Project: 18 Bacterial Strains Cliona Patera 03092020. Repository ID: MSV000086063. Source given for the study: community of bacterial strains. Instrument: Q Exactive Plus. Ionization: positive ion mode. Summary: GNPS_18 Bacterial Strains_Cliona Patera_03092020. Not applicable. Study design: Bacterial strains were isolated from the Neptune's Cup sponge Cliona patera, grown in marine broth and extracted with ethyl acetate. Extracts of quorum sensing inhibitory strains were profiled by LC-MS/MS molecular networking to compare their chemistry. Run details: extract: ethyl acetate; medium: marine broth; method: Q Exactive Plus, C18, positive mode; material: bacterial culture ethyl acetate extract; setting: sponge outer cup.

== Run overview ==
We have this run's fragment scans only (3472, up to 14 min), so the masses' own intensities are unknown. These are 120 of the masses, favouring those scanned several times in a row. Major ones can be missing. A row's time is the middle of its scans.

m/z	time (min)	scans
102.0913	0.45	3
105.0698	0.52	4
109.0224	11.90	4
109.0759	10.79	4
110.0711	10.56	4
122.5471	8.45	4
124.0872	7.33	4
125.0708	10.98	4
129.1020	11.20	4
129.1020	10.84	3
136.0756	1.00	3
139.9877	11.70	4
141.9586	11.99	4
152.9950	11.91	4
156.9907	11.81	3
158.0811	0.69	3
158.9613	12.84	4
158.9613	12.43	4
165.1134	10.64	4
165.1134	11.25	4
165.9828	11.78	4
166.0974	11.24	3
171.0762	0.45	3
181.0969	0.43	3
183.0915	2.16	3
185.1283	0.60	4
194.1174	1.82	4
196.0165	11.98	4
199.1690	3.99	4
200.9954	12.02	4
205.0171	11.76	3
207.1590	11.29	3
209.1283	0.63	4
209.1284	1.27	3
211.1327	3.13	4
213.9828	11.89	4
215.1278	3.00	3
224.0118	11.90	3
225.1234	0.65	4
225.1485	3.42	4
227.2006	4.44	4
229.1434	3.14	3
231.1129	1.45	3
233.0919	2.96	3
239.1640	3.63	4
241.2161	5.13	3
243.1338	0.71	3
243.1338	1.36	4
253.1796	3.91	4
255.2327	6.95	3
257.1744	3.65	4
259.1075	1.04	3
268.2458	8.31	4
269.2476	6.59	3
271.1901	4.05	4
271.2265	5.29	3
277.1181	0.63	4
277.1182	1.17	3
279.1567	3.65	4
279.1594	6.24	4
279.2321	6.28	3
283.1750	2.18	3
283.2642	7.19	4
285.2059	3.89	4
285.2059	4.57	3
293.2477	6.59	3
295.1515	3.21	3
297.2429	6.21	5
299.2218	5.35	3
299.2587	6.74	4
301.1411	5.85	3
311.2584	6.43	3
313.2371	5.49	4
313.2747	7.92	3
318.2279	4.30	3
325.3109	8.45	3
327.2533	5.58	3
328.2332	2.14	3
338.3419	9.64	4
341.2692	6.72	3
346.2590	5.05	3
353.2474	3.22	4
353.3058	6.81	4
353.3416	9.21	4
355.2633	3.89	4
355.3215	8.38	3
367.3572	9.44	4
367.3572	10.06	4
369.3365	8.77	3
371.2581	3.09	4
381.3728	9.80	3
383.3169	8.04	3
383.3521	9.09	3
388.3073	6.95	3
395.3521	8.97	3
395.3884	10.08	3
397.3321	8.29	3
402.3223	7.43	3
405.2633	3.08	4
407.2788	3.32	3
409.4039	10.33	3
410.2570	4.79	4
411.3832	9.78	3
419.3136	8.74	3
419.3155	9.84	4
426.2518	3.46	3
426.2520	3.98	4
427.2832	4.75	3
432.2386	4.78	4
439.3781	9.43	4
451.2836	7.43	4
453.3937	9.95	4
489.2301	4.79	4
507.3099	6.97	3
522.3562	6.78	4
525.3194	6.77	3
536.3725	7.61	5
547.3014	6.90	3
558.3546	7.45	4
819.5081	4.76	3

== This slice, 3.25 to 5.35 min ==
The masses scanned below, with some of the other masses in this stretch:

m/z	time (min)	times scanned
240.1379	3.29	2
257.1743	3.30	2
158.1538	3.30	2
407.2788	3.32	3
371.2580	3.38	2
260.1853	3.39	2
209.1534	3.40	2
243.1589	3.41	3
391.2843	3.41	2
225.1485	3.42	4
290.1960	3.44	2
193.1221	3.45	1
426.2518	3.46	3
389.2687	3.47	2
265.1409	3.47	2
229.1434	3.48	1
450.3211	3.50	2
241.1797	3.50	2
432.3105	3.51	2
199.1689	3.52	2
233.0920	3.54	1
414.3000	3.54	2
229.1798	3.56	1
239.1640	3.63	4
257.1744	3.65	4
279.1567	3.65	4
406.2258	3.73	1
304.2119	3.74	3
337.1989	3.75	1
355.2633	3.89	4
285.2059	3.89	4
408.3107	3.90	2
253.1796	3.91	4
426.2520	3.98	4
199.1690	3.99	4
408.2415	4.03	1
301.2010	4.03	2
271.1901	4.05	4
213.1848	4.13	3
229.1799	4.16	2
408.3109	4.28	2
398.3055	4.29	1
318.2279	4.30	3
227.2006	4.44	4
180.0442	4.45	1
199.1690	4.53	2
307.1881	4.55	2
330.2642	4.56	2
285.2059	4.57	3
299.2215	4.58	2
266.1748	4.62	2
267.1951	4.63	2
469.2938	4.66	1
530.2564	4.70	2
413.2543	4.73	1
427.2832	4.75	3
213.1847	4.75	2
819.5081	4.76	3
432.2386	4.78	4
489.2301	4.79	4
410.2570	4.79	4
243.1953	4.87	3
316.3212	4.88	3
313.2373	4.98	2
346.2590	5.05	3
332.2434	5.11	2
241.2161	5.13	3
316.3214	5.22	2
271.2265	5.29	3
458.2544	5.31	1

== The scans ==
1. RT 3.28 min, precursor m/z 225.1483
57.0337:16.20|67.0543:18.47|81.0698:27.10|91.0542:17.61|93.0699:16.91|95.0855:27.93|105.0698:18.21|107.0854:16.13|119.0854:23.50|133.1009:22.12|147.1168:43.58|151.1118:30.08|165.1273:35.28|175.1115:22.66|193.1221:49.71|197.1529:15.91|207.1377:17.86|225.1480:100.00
Ion formula C13H21O3+; adduct and structure open.
Assigned peaks:
57.0337 C3H5O+
67.0543 C5H7+
81.0698 C6H9+
91.0542 C7H7+
93.0699 C7H9+
95.0855 C7H11+
105.0698 C8H9+
107.0854 C8H11+
119.0854 C9H11+
133.1009 C10H13+ (C3H8O3 lost)
147.1168 C11H15+ (C2H6O3 lost)
151.1118 C10H15O+ (C3H6O2 lost)
165.1273 C11H17O+ (C2H4O2 lost)
175.1115 C12H15O+
193.1221 C12H17O2+ (CH4O lost)
197.1529 C12H21O2+ (CO lost)
207.1377 C13H19O2+ (H2O lost)
225.1480 precursor

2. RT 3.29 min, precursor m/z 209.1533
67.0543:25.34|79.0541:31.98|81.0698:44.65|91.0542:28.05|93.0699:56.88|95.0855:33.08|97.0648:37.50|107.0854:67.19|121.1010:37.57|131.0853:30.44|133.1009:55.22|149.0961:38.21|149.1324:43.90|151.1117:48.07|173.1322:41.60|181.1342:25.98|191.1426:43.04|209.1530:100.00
Precursor ion composition C13H21O2+; no structure assigned.
Assigned peaks:
67.0543 C5H7+
79.0541 C6H7+
81.0698 C6H9+
91.0542 C7H7+
93.0699 C7H9+
95.0855 C7H11+
97.0648 C6H9O+
107.0854 C8H11+
131.0853 C10H11+
133.1009 C10H13+ (C3H8O2 lost)
149.0961 C10H13O+ (C3H8O lost)
149.1324 C11H17+ (C2H4O2 lost)
151.1117 C10H15O+ (C3H6O lost)
173.1322 C13H17+ (2 H2O lost)
191.1426 C13H19O+ (H2O lost)
209.1530 precursor

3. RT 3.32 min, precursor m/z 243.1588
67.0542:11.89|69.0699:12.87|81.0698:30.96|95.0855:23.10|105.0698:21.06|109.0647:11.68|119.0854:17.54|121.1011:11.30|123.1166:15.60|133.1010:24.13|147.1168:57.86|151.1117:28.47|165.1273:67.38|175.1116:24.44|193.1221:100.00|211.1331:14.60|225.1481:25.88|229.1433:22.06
Ion formula C13H23O4+; adduct and structure open.
Assigned peaks:
67.0542 C5H7+
69.0699 C5H9+
81.0698 C6H9+
95.0855 C7H11+
105.0698 C8H9+
109.0647 C7H9O+
119.0854 C9H11+
123.1166 C9H15+
133.1010 C10H13+
147.1168 C11H15+
151.1117 C10H15O+ (C3H8O3 lost)
165.1273 C11H17O+ (C2H6O3 lost)
175.1116 C12H15O+
193.1221 C12H17O2+
211.1331 C12H19O3+ (CH4O lost)
225.1481 C13H21O3+ (H2O lost)
229.1433 C12H21O4+ (CH2 lost)

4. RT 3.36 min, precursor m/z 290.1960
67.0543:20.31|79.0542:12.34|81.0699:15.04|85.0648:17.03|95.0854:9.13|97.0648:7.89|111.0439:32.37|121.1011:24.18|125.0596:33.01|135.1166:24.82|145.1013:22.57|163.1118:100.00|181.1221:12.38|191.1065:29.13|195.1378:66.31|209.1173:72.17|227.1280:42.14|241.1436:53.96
Likely formula C14H24O5 ([M+NH4]+, ion C14H28NO5+).
Assigned peaks:
67.0543 C5H7+
79.0542 C6H7+
81.0699 C6H9+
85.0648 C5H9O+
95.0854 C7H11+
97.0648 C6H9O+
111.0439 C6H7O2+
125.0596 C7H9O2+
135.1166 C10H15+
145.1013 C11H13+
163.1118 C11H15O+
181.1221 C11H17O2+
191.1065 C12H15O2+
195.1378 C12H19O2+
209.1173 C12H17O3+
227.1280 C12H19O4+
241.1436 C13H21O4+

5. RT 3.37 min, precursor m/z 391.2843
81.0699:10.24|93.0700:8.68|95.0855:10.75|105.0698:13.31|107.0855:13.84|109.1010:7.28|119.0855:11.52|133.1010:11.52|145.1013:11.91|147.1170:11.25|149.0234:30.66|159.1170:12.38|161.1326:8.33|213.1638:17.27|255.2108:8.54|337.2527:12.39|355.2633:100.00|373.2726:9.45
Putatively cholic acid (C24H40O5, [M+H-H2O]+): CC(CCC(=O)O)C1CCC2C3C(O)CC4CC(O)CCC4(C)C3CC(O)C12C.
Assigned peaks:
81.0699 C6H9+
93.0700 C7H9+
95.0855 C7H11+
105.0698 C8H9+
107.0855 C8H11+
109.1010 C8H13+
119.0855 C9H11+
133.1010 C10H13+
145.1013 C11H13+
147.1170 C11H15+
159.1170 C12H15+
161.1326 C12H17+
213.1638 C16H21+
337.2527 C24H33O+ (3 H2O lost)
355.2633 C24H35O2+ (2 H2O lost)
373.2726 C24H37O3+ (H2O lost)

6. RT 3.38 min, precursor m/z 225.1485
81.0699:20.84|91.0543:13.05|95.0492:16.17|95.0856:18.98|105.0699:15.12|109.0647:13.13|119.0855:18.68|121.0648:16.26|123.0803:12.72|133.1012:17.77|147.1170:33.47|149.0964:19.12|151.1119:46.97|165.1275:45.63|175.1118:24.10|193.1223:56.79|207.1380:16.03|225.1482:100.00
Ion formula C13H21O3+; adduct and structure open.
Assigned peaks:
81.0699 C6H9+
91.0543 C7H7+
95.0492 C6H7O+
95.0856 C7H11+
105.0699 C8H9+
109.0647 C7H9O+
119.0855 C9H11+
121.0648 C8H9O+
123.0803 C8H11O+
133.1012 C10H13+ (C3H8O3 lost)
147.1170 C11H15+ (C2H6O3 lost)
149.0964 C10H13O+ (C3H8O2 lost)
151.1119 C10H15O+ (C3H6O2 lost)
165.1275 C11H17O+ (C2H4O2 lost)
175.1118 C12H15O+
193.1223 C12H17O2+ (CH4O lost)
207.1380 C13H19O2+ (H2O lost)
225.1482 precursor

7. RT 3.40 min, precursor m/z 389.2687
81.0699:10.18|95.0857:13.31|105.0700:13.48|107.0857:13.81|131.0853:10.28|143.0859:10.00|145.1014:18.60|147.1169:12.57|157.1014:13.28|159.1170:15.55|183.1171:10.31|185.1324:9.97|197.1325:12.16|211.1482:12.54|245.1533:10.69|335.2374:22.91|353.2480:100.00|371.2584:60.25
Ion formula C24H37O4+; adduct and structure open.
Assigned peaks:
81.0699 C6H9+
95.0857 C7H11+
105.0700 C8H9+
107.0857 C8H11+
131.0853 C10H11+
143.0859 C11H11+
145.1014 C11H13+
147.1169 C11H15+
157.1014 C12H13+
159.1170 C12H15+
183.1171 C14H15+
185.1324 C14H17+
197.1325 C15H17+
211.1482 C16H19+
245.1533 C16H21O2+
335.2374 C24H31O+ (3 H2O lost)
353.2480 C24H33O2+ (2 H2O lost)
371.2584 C24H35O3+ (H2O lost)

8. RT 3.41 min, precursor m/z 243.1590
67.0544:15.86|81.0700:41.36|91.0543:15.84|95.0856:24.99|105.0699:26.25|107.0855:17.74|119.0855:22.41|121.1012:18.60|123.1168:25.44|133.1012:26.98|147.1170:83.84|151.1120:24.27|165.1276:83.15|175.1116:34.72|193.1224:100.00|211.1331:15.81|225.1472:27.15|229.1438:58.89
Ion formula C13H23O4+; adduct and structure open.
Assigned peaks:
67.0544 C5H7+
81.0700 C6H9+
91.0543 C7H7+
95.0856 C7H11+
105.0699 C8H9+
107.0855 C8H11+
119.0855 C9H11+
123.1168 C9H15+
133.1012 C10H13+
147.1170 C11H15+
151.1120 C10H15O+ (C3H8O3 lost)
165.1276 C11H17O+ (C2H6O3 lost)
175.1116 C12H15O+
193.1224 C12H17O2+
211.1331 C12H19O3+ (CH4O lost)
229.1438 C12H21O4+ (CH2 lost)

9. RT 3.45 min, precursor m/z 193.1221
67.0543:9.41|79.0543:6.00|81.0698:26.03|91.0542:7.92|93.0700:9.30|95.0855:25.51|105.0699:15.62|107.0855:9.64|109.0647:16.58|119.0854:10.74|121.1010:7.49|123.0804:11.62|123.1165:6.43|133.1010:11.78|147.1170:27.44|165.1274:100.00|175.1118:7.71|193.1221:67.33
Ion formula C12H17O2+; adduct and structure open.
Assigned peaks:
67.0543 C5H7+
79.0543 C6H7+
81.0698 C6H9+
91.0542 C7H7+
93.0700 C7H9+
95.0855 C7H11+ (C5H6O2 lost)
105.0699 C8H9+ (C4H8O2 lost)
107.0855 C8H11+ (C4H6O2 lost)
109.0647 C7H9O+ (C5H8O lost)
119.0854 C9H11+ (C3H6O2 lost)
123.0804 C8H11O+ (C4H6O lost)
123.1165 C9H15+ (C3H2O2 lost)
133.1010 C10H13+ (C2H4O2 lost)
147.1170 C11H15+ (CH2O2 lost)
165.1274 C11H17O+ (CO lost)
175.1118 C12H15O+ (H2O lost)
193.1221 precursor

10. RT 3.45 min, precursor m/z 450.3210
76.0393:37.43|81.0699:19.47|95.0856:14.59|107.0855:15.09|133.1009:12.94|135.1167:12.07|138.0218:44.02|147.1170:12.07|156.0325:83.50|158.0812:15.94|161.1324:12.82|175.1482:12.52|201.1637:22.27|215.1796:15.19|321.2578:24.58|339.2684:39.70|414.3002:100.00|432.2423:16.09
Glycoursodeoxycholic acid, CC(CCC(=O)NCC(=O)O)C1CCC2C3C(O)CC4CC(O)CCC4(C)C3CCC12C or a close isomer (C26H43NO5, [M+H]+).
Chance of each structure for C26H43NO5 [M+H]+:
Glycoursodeoxycholic acid, CC(CCC(=O)NCC(=O)O)C1CCC2C3C(O)CC4CC(O)CCC4(C)C3CCC12C (0.26)
glycodeoxycholic acid, CC(CCC(=O)NCC(=O)O)C1CCC2C3CCC4CC(O)CCC4(C)C3CC(O)C12C (0.05)
Glycohyodeoxycholic acid, CC(CCC(=O)NCC(=O)O)C1CCC2C3CC(O)C4CC(O)CCC4(C)C3CCC12C (0.04)
other (0.65)
Assigned peaks:
76.0393 C2H6NO2+
81.0699 C6H9+
95.0856 C7H11+
107.0855 C8H11+
133.1009 C10H13+
135.1167 C10H15+
147.1170 C11H15+
158.0812 C7H12NO3+
161.1324 C12H17+
175.1482 C13H19+
201.1637 C15H21+
215.1796 C16H23+
321.2578 C24H33+
339.2684 C24H35O+
414.3002 C26H40NO3+ (2 H2O lost)

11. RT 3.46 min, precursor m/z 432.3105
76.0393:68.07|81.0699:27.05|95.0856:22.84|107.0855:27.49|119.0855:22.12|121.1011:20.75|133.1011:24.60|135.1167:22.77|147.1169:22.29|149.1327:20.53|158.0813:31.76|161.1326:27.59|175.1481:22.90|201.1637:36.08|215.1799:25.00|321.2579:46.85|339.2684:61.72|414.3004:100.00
Elutes with scan 10, and together they fit one molecule, C26H43NO5, as [M+H]+ there and [M+H-H2O]+ here. Neutral formula C26H43NO5 ([M+H-H2O]+); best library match Glycoursodeoxycholic acid, SMILES C(CC(=O)NCC(=O)O)C(C)C1CCC2C3C(O)CC4CC(O)CCC4(C)C3CCC12C.
Assigned peaks:
76.0393 C2H6NO2+
81.0699 C6H9+
95.0856 C7H11+
107.0855 C8H11+
119.0855 C9H11+
133.1011 C10H13+
135.1167 C10H15+
147.1169 C11H15+
149.1327 C11H17+
158.0813 C7H12NO3+
161.1326 C12H17+
175.1481 C13H19+
201.1637 C15H21+
215.1799 C16H23+
321.2579 C24H33+
339.2684 C24H35O+ (C2H7NO3 lost)
414.3004 C26H40NO3+ (H2O lost)

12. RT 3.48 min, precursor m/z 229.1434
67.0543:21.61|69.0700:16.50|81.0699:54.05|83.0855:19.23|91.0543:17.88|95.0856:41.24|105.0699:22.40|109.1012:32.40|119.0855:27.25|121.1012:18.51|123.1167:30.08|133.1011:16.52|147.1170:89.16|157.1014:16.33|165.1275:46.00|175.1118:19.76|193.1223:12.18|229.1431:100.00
[M+H]+ of FA 12:2;O2, C12H20O4; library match, given at the level the spectrum supports. Only the carbons, unsaturation and extra oxygens of the chain are known.
Assigned peaks:
67.0543 C5H7+
69.0700 C5H9+
81.0699 C6H9+
83.0855 C6H11+
91.0543 C7H7+
95.0856 C7H11+
105.0699 C8H9+
109.1012 C8H13+
119.0855 C9H11+
123.1167 C9H15+
133.1011 C10H13+
147.1170 C11H15+
157.1014 C12H13+
165.1275 C11H17O+ (CH2O2 + H2O lost)
175.1118 C12H15O+ (3 H2O lost)
193.1223 C12H17O2+ (2 H2O lost)
229.1431 precursor

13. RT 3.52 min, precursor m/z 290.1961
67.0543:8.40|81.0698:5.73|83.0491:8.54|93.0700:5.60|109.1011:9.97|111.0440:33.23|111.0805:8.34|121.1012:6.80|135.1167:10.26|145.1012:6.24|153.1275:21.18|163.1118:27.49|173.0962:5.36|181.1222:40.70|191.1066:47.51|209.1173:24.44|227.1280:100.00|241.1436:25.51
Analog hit: 4-Oxododecanedioic acid | O=C(O)CCCCCCCC(=O)CCC(=O)O | [M+NH4]+ | delta +28.0313 | +C2H4. Likely C14H24O5, observed as [M+NH4]+. The link is tentative.
Assigned peaks:
83.0491 C5H7O+
93.0700 C7H9+
109.1011 C8H13+
111.0440 C6H7O2+
111.0805 C7H11O+
135.1167 C10H15+
145.1012 C11H13+
153.1275 C10H17O+
163.1118 C11H15O+
173.0962 C12H13O+
181.1222 C11H17O2+
191.1066 C12H15O2+
209.1173 C12H17O3+
227.1280 C12H19O4+

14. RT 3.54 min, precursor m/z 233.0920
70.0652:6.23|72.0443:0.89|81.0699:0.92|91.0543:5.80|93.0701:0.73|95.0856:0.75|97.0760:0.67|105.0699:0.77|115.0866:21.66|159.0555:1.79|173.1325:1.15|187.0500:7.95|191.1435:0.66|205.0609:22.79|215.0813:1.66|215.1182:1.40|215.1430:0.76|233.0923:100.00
nalidixic acid, CCn1cc(C(=O)O)c(=O)c2ccc(C)nc21 or a close isomer (C12H12N2O3, [M+H]+).
Chance of each structure for C12H12N2O3 [M+H]+:
nalidixic acid, CCn1cc(C(=O)O)c(=O)c2ccc(C)nc21 (0.43)
1-ethyl-7-methyl-4-oxo-1,8-naphthyridine-2-carboxylic acid, CCn1c(C(=O)O)cc(=O)c2ccc(C)nc21 (0.06)
other (0.51)
Assigned peaks:
70.0652 C4H8N+
81.0699 C6H9+
91.0543 C7H7+
159.0555 C9H7N2O+ (C3H6O2 lost)
187.0500 C10H7N2O2+ (C2H6O lost)
205.0609 C10H9N2O3+ (C2H4 lost)
215.0813 C12H11N2O2+ (H2O lost)
233.0923 precursor

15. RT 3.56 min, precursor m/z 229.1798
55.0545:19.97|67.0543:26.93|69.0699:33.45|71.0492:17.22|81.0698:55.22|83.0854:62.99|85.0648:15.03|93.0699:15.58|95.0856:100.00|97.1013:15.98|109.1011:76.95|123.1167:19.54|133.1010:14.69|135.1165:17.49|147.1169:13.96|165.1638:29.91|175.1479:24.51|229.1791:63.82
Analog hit: Dodecanedioic acid | O=C(O)CCCCCCCCCCC(=O)O | [M+H-H2O]+ | delta +16.0313 | +CH4. Ion formula C13H25O3+. The link is tentative.
Assigned peaks:
55.0545 C4H7+
67.0543 C5H7+
69.0699 C5H9+
71.0492 C4H7O+
81.0698 C6H9+
83.0854 C6H11+
85.0648 C5H9O+
93.0699 C7H9+
95.0856 C7H11+
97.1013 C7H13+
109.1011 C8H13+
123.1167 C9H15+
133.1010 C10H13+
135.1165 C10H15+
147.1169 C11H15+
165.1638 C12H21+ (CH2O2 + H2O lost)
175.1479 C13H19+ (3 H2O lost)
229.1791 precursor

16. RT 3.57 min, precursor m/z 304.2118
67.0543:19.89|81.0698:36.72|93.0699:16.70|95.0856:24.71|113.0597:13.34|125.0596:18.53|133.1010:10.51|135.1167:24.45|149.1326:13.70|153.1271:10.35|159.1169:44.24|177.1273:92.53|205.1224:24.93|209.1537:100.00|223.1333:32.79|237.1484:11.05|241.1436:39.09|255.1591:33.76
Likely formula C15H26O5 ([M+NH4]+, ion C15H30NO5+).
Assigned peaks:
67.0543 C5H7+
81.0698 C6H9+
93.0699 C7H9+
95.0856 C7H11+
113.0597 C6H9O2+
125.0596 C7H9O2+
133.1010 C10H13+
135.1167 C10H15+
149.1326 C11H17+
153.1271 C10H17O+
159.1169 C12H15+
177.1273 C12H17O+
205.1224 C13H17O2+
209.1537 C13H21O2+
223.1333 C13H19O3+
237.1484 C14H21O3+
241.1436 C13H21O4+
255.1591 C14H23O4+

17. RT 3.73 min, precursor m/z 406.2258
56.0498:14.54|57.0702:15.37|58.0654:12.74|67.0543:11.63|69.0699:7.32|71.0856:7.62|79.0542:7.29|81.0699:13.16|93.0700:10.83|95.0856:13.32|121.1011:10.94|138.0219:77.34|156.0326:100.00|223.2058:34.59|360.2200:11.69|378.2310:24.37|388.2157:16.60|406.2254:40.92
Mass differences fit H2O to 388.2157, CO to 378.2310, CH2O2 to 360.2200. Candidate ion formulas, none certain: C19H36NO6S+, score 0.52; C22H33ClN3O2+, score 0.16; C21H33N3O3P+, score 0.14. If right, neutral C19H35NO6S, [M+H]+. If C19H36NO6S+: assigned product ions: 388.2157 C19H34NO5S+, 378.2310 C18H36NO5S+, 360.2200 C18H34NO4S+, 223.2058 C15H27O+, 156.0326 C3H10NO4S+, 138.0219 C3H8NO3S+, 95.0856 C7H11+, 93.0700 C7H9+, 81.0699 C6H9+, 79.0542 C6H7+, 71.0856 C5H11+, 69.0699 C5H9+, 67.0543 C5H7+, 58.0654 C3H8N+, 57.0702 C4H9+, 56.0498 C3H6N+. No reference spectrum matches.

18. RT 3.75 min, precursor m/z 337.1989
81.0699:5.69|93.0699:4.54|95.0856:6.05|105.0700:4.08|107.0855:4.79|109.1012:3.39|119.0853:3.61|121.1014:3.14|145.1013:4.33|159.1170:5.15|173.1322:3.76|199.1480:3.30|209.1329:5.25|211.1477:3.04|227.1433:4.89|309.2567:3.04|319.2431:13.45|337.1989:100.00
By mass alone: 173.1322 C13H17+, 159.1170 C12H15+, 145.1013 C11H13+, 119.0853 C9H11+, 109.1012 C8H13+, 107.0855 C8H11+, 105.0700 C8H9+, 95.0856 C7H11+, 93.0699 C7H9+, 81.0699 C6H9+. Formula: undetermined. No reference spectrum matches.

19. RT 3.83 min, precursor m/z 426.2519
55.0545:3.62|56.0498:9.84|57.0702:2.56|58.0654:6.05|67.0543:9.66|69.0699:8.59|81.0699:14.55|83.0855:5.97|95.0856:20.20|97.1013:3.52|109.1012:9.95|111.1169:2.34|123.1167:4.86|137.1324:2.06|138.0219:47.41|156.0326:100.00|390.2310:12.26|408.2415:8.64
Likely formula C19H39NO7S ([M+H]+, ion C19H40NO7S+).
Assigned peaks:
56.0498 C3H6N+
58.0654 C3H8N+
67.0543 C5H7+
69.0699 C5H9+
81.0699 C6H9+
83.0855 C6H11+
95.0856 C7H11+
109.1012 C8H13+
123.1167 C9H15+
138.0219 C3H8NO3S+
156.0326 C3H10NO4S+
390.2310 C19H36NO5S+ (2 H2O lost)
408.2415 C19H38NO6S+ (H2O lost)

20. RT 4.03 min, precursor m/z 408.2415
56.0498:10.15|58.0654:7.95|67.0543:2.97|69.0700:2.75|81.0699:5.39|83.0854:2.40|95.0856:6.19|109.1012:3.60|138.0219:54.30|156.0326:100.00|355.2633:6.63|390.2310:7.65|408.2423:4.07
Elutes with scan 19, and the two masses fit one molecule, C19H39NO7S, as [M+H]+ there and [M+H-H2O]+ here. So this ion is probably C19H38NO6S+.
Assigned peaks:
56.0498 C3H6N+
58.0654 C3H8N+
81.0699 C6H9+
95.0856 C7H11+
138.0219 C3H8NO3S+
156.0326 C3H10NO4S+
390.2310 C19H36NO5S+ (H2O lost)
408.2423 precursor

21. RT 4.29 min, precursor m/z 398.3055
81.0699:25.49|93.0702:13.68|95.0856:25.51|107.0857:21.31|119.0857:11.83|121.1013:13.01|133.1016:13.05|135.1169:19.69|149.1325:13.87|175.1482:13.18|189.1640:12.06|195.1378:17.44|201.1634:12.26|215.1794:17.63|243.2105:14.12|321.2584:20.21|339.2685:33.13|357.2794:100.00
Tentative composition C26H40NO2+.
Chance of each structure for C26H43NO4 [M+H-2H2O]+:
CC(=O)NC1CC2CC(O)CCC2(C)C2CCC3(C)C(C(C)CCC(=O)O)CCC3C12 (0.10)
CC(=O)NC1CCC2(C)C(C1)CC(O)C1C2CCC2(C)C(C(C)CCC(=O)O)CCC12 (in silico) (0.07)
other (0.83)
Assigned peaks:
81.0699 C6H9+
93.0702 C7H9+
95.0856 C7H11+
107.0857 C8H11+
119.0857 C9H11+
133.1016 C10H13+
135.1169 C10H15+
149.1325 C11H17+
175.1482 C13H19+
189.1640 C14H21+
195.1378 C12H19O2+
201.1634 C15H21+
215.1794 C16H23+
243.2105 C18H27+
321.2584 C24H33+ (C2H7NO2 lost)
339.2685 C24H35O+ (C2H5NO lost)
357.2794 C24H37O2+ (C2H3N lost)

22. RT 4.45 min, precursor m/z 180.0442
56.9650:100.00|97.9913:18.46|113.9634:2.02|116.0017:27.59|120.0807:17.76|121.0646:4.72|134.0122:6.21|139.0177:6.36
Reads as calcium adduct ion (CaC6H10N3O+).

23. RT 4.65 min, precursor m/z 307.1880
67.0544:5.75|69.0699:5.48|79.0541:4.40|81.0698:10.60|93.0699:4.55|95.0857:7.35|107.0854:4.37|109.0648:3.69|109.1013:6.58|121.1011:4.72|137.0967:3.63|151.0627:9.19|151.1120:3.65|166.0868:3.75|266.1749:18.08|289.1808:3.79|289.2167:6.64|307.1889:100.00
Tentative composition C16H28NaO4+. Another ion of the same compound would help confirm this.
Assigned peaks:
67.0544 C5H7+
69.0699 C5H9+
79.0541 C6H7+
81.0698 C6H9+
93.0699 C7H9+
95.0857 C7H11+
107.0854 C8H11+
109.0648 C7H9O+
109.1013 C8H13+
137.0967 C9H13O+
151.1120 C10H15O+
307.1889 precursor

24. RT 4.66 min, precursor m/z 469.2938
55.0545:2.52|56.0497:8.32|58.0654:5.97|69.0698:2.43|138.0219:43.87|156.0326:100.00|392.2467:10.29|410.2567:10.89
By mass alone: 58.0654 C3H8N+, 56.0497 C3H6N+. Formula: undetermined. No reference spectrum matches.

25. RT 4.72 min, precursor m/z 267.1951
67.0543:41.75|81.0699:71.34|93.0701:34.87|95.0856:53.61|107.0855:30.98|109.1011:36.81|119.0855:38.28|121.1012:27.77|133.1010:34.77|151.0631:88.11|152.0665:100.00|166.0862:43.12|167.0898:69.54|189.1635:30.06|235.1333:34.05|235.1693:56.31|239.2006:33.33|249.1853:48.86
Ion formula C16H27O3+; adduct and structure open.
Assigned peaks:
67.0543 C5H7+
81.0699 C6H9+
93.0701 C7H9+
95.0856 C7H11+
107.0855 C8H11+
109.1011 C8H13+
119.0855 C9H11+
133.1010 C10H13+
189.1635 C14H21+ (C2H6O3 lost)
235.1693 C15H23O2+ (CH4O lost)
239.2006 C15H27O2+ (CO lost)
249.1853 C16H25O2+ (H2O lost)

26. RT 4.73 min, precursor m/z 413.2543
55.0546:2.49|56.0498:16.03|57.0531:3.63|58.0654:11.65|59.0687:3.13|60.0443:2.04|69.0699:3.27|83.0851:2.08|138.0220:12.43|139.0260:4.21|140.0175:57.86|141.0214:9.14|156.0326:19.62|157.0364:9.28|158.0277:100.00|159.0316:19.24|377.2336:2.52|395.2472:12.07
By mass alone: 58.0654 C3H8N+, 56.0498 C3H6N+. Formula: undetermined. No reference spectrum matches.

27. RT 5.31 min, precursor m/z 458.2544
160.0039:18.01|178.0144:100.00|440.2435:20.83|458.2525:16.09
Mass differences fit H2O to 440.2435. Candidate ion formulas, none certain: C21H41NNaO6S+, score 0.10. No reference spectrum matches.

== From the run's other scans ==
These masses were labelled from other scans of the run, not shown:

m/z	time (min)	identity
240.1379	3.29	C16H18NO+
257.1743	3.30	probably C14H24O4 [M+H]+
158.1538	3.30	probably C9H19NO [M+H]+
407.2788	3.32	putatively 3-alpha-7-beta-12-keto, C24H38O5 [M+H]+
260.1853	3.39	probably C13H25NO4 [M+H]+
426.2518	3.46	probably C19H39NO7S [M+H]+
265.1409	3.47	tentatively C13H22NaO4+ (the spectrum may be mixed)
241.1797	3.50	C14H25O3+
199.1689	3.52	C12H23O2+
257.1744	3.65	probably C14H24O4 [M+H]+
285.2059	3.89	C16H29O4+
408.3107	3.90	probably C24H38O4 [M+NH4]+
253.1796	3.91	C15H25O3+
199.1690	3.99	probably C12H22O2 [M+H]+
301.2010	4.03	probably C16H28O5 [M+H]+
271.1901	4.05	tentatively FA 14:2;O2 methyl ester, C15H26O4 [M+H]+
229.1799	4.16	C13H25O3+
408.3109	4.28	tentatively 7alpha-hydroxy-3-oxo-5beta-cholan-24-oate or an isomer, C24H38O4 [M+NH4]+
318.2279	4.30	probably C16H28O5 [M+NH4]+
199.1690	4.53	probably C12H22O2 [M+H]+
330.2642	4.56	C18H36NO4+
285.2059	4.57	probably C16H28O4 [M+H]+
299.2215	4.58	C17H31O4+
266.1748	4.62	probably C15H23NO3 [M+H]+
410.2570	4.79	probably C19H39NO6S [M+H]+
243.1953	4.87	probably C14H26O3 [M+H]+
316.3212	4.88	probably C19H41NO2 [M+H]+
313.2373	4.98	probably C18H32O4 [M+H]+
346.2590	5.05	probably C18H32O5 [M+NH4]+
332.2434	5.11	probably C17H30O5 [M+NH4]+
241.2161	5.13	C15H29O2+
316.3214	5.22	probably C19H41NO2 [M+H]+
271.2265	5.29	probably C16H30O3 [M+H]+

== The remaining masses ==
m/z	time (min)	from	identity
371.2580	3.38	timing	probably [M+H-2H2O]+ of the molecule that gives 407.2788 (putatively 3-alpha-7-beta-12-keto)
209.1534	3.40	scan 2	C13H21O2+
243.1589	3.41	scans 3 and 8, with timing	probably [M+H-NH3]+ of the molecule that gives 260.1853 (C13H25NO4)
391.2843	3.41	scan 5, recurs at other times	putatively cholic acid, C24H40O5 [M+H-H2O]+ (perhaps background, or a peak's tail)
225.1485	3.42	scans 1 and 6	C13H21O3+
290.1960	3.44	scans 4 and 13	probably C14H24O5 [M+NH4]+
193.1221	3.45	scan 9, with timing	probably [M+H-2H2O]+ of the molecule that gives 229.1434 (putatively FA 12:2;O2)
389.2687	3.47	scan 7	C24H37O4+
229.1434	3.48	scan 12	putatively FA 12:2;O2, C12H20O4 [M+H]+
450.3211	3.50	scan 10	Glycoursodeoxycholic acid or an isomer, C26H43NO5 [M+H]+
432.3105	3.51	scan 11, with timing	probably [M+H-H2O]+ of the molecule that gives 450.3211 (Glycoursodeoxycholic acid or an isomer)
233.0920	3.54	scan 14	nalidixic acid or an isomer, C12H12N2O3 [M+H]+
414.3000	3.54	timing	probably [M+H-2H2O]+ of the molecule that gives 450.3211 (Glycoursodeoxycholic acid or an isomer)
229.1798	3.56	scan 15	C13H25O3+
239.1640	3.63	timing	probably [M+H-H2O]+ of the molecule that gives 257.1744 (C14H24O4)
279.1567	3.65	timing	probably [M+Na]+ of the molecule that gives 257.1744 (C14H24O4)
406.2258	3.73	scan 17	unlabelled
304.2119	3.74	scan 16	probably C15H26O5 [M+NH4]+
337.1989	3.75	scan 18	unlabelled
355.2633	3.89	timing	probably [M+H-2H2O]+ of the molecule that gives 408.3107 (C24H38O4)
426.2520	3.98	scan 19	probably C19H39NO7S [M+H]+
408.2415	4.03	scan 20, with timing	probably [M+H-H2O]+ of the molecule that gives 426.2520 (C19H39NO7S)
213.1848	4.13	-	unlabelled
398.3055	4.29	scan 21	tentatively C26H40NO2+
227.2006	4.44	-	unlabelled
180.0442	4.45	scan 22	probably a calcium adduct ion
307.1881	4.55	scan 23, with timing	probably [M+Na]+ of the molecule that gives 285.2059 (C16H28O4)
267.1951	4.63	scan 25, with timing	probably [M+H-H2O]+ of the molecule that gives 285.2059 (C16H28O4)
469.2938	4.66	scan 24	unlabelled
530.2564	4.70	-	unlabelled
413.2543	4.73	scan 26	unlabelled
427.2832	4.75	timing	probably [M+NH4]+ of the molecule that gives 410.2570 (C19H39NO6S)
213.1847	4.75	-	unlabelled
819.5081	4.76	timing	probably [2M+H]+ of the molecule that gives 410.2570 (C19H39NO6S)
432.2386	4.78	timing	probably [M+Na]+ of the molecule that gives 410.2570 (C19H39NO6S)
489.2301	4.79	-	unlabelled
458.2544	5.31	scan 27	unlabelled

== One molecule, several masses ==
- At 3.32 min, 2 masses probably come from one molecule, putatively 3-alpha-7-beta-12-keto (C24H38O5): 407.2788 [M+H]+ and 371.2580 [M+H-2H2O]+.
- At 3.39 min, 2 masses probably come from one molecule, C13H25NO4: 260.1853 [M+H]+ and 243.1589 [M+H-NH3]+.
- At 3.48 min, 2 masses probably come from one molecule, putatively FA 12:2;O2 (C12H20O4): 229.1434 [M+H]+ and 193.1221 [M+H-2H2O]+.
- At 3.50 min, 3 masses probably come from one molecule, Glycoursodeoxycholic acid or an isomer (C26H43NO5): 450.3211 [M+H]+, 432.3105 [M+H-H2O]+ and 414.3000 [M+H-2H2O]+.
- At 3.65 min, 3 masses probably come from one molecule, C14H24O4: 257.1744 [M+H]+, 279.1567 [M+Na]+ and 239.1640 [M+H-H2O]+.
- At 3.90 min, 2 masses probably come from one molecule, C24H38O4: 408.3107 [M+NH4]+ and 355.2633 [M+H-2H2O]+.
- At 3.98 min, 2 masses probably come from one molecule, C19H39NO7S: 426.2520 [M+H]+ and 408.2415 [M+H-H2O]+.
- At 4.57 min, 3 masses probably come from one molecule, C16H28O4: 285.2059 [M+H]+, 307.1881 [M+Na]+ and 267.1951 [M+H-H2O]+.
- At 4.79 min, 4 masses probably come from one molecule, C19H39NO6S: 410.2570 [M+H]+, 432.2386 [M+Na]+, 427.2832 [M+NH4]+ and 819.5081 [2M+H]+.